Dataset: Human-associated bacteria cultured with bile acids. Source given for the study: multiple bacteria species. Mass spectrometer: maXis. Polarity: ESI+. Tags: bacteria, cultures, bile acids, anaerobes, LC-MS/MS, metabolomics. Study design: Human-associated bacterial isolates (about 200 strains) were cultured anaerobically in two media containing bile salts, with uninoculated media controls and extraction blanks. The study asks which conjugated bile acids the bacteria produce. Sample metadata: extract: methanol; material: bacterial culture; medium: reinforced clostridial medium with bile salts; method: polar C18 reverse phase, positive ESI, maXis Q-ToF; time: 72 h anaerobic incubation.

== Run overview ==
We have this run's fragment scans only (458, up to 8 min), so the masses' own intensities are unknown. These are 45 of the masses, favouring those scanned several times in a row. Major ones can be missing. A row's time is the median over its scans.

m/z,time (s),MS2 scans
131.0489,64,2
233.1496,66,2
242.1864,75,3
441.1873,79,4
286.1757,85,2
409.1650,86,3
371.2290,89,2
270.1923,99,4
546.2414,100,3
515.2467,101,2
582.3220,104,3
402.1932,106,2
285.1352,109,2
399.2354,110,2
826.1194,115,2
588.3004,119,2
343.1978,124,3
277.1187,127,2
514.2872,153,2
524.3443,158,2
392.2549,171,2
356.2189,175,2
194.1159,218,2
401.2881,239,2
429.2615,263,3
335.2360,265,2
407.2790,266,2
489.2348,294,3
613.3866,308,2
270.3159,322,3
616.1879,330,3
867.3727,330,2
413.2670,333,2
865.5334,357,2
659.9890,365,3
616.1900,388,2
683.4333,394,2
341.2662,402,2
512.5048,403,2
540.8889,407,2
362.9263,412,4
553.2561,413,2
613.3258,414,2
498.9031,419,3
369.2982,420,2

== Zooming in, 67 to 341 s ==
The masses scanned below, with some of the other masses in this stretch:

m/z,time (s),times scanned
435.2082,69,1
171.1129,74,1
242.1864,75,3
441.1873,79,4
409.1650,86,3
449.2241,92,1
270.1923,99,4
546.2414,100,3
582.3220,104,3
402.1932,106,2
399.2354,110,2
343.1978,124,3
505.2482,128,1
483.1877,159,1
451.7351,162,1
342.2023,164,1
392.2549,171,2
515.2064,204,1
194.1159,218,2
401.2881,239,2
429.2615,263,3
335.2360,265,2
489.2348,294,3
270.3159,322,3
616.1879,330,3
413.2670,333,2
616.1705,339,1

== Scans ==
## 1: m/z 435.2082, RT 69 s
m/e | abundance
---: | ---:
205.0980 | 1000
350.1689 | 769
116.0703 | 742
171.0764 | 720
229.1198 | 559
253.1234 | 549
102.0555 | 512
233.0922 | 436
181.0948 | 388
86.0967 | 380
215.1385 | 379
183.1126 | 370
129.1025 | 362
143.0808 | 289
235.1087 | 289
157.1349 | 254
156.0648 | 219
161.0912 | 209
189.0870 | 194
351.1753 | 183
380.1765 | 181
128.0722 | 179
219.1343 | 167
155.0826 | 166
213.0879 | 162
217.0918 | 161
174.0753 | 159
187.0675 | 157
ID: Tentative composition C17H31N4O9+. Another ion of the same compound would help confirm this.
Fragment ions:
  86.0967 C5H12N+
  102.0555 C4H8NO2+
  116.0703 C5H10NO2+
  129.1025 C6H13N2O+
  143.0808 C6H11N2O2+
  156.0648 C7H10NO3+
  161.0912 C6H13N2O3+
  171.0764 C7H11N2O3+
  174.0753 C7H12NO4+
  183.1126 C9H15N2O2+
  189.0870 C7H13N2O4+
  215.1385 C10H19N2O3+
  217.0918 C7H13N4O4+
  219.1343 C9H19N2O4+
  229.1198 C13H15N3O+•
  233.0922 C12H13N2O3+
  235.1087 C15H13N3+•
  351.1753 C14H27N2O8+ (loss of C3H4N2O)

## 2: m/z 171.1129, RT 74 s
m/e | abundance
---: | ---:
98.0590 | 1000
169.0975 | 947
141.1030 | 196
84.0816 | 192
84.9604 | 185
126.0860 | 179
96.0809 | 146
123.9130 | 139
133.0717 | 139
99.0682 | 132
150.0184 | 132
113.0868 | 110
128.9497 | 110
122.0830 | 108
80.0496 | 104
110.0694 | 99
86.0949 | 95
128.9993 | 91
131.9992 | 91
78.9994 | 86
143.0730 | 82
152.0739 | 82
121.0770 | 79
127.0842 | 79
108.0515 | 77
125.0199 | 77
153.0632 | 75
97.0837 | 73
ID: Likely formula C8H14N2O2 ([M+H]+, ion C8H15N2O2+).

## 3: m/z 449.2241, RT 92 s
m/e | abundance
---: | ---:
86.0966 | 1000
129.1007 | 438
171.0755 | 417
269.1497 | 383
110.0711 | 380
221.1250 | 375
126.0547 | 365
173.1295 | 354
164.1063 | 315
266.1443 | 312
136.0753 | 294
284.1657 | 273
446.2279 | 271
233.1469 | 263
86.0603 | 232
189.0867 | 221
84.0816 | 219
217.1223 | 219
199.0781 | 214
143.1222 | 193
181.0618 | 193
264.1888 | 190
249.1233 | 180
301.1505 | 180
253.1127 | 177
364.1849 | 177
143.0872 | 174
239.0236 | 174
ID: Small ions: 171.0755 C7H11N2O3+, 86.0966 C5H12N+, 86.0603 C4H8NO+. Commonly read as 86.0966 (leucine or isoleucine immonium), though other structures fit.

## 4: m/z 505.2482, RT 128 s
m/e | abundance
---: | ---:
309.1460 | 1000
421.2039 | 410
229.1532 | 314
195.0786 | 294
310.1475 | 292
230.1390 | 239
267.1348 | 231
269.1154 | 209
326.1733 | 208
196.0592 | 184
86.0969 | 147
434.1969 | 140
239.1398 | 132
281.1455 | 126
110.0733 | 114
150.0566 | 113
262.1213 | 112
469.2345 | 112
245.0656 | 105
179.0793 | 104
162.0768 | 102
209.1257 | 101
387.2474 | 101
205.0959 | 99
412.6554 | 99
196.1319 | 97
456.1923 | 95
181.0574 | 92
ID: Tentative composition C21H37N4O10+. This scan alone may not settle the call.
Fragment ions:
  86.0969 C5H12N+
  162.0768 C6H12NO4+
  195.0786 C12H9N3+•
  196.0592 C9H10NO4+
  196.1319 C11H18NO2+
  205.0959 C11H13N2O2+
  229.1532 C11H21N2O3+
  230.1390 C11H20NO4+
  239.1398 C12H19N2O3+
  262.1213 C18H16NO+
  267.1348 C13H19N2O4+
  281.1455 C9H21N4O6+
  309.1460 C18H19N3O2+•
  326.1733 C20H24NO3+
  387.2474 C19H35N2O6+

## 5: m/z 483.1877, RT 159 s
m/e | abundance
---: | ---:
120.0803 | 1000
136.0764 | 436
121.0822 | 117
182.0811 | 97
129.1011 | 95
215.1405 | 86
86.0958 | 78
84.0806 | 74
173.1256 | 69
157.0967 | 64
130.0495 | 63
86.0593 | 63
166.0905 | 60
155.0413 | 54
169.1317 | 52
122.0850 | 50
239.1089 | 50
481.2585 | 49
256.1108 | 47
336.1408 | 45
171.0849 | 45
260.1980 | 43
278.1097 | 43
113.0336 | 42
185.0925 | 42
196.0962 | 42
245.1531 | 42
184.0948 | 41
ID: Small ions: 130.0495 C5H8NO3+, 120.0803 C8H10N+, 86.0958 C5H12N+, 86.0593 C4H8NO+, 84.0806 C5H10N+. Commonly read as 120.0803 (phenylalanine immonium), though other structures fit.

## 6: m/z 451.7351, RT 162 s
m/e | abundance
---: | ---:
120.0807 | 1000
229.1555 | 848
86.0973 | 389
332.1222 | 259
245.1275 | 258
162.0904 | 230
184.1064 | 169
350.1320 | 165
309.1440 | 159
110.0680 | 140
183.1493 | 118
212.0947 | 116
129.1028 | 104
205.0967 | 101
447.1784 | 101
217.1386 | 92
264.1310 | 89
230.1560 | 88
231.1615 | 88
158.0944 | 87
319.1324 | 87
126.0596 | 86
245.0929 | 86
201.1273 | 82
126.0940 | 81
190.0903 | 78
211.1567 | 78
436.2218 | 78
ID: Small ions: 129.1028 C6H13N2O+, 120.0807 C8H10N+. Commonly read as 120.0807 (phenylalanine immonium), though other structures fit.

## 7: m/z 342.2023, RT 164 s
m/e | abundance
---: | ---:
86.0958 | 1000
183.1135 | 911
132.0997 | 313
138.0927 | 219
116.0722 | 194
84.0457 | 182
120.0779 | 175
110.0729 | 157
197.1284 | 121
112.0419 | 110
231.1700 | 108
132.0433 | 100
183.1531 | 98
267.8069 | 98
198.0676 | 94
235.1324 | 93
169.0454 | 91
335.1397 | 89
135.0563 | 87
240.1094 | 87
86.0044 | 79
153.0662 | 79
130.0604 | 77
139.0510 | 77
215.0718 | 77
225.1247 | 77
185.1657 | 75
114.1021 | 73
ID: Tentative composition C16H28N3O5+.
Fragment ions:
  86.0958 C5H12N+
  114.1021 C5H12N3+
  130.0604 C4H8N3O2+
  132.0433 C8H6NO+
  153.0662 C7H9N2O2+
  183.1135 C9H15N2O2+
  197.1284 C10H17N2O2+
  231.1700 C11H23N2O3+
  235.1324 C14H19O3+

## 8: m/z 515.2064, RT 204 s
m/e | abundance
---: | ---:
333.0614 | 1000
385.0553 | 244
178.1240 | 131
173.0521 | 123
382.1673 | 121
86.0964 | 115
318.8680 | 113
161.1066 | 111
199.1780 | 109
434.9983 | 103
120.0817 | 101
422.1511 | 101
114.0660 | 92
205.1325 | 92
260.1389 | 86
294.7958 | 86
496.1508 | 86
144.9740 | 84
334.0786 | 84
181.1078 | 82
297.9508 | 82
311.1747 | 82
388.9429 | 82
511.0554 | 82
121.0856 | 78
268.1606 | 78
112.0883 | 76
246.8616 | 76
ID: Small ions: 161.1066 C10H13N2+, 121.0856 C5H13O3+, 86.0964 C5H12N+.

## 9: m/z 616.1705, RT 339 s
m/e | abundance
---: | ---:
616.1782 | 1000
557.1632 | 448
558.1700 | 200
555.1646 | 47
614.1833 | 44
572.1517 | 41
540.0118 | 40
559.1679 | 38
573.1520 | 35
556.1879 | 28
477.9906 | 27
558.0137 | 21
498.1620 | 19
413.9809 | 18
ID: Tentative formulas, best first: C29H28F2N3O10+, score 0.12.

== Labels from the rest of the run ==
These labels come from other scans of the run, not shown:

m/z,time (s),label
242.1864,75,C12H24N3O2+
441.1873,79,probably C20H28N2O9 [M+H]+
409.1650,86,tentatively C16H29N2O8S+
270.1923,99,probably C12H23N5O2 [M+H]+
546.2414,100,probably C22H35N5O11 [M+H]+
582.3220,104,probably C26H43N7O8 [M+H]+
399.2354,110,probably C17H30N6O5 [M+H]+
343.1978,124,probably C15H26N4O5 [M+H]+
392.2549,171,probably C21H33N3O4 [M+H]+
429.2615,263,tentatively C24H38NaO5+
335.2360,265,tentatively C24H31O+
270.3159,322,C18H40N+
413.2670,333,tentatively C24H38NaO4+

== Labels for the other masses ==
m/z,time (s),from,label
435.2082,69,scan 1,tentatively C17H31N4O9+
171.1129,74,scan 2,probably C8H14N2O2 [M+H]+
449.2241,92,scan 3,no label
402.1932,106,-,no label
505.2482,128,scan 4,tentatively C21H37N4O10+
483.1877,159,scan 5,no label
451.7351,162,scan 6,no label
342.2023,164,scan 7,tentatively C16H28N3O5+
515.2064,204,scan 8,no label
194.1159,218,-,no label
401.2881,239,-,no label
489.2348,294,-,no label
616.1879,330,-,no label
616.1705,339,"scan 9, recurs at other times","no label (perhaps background, or a peak's tail)"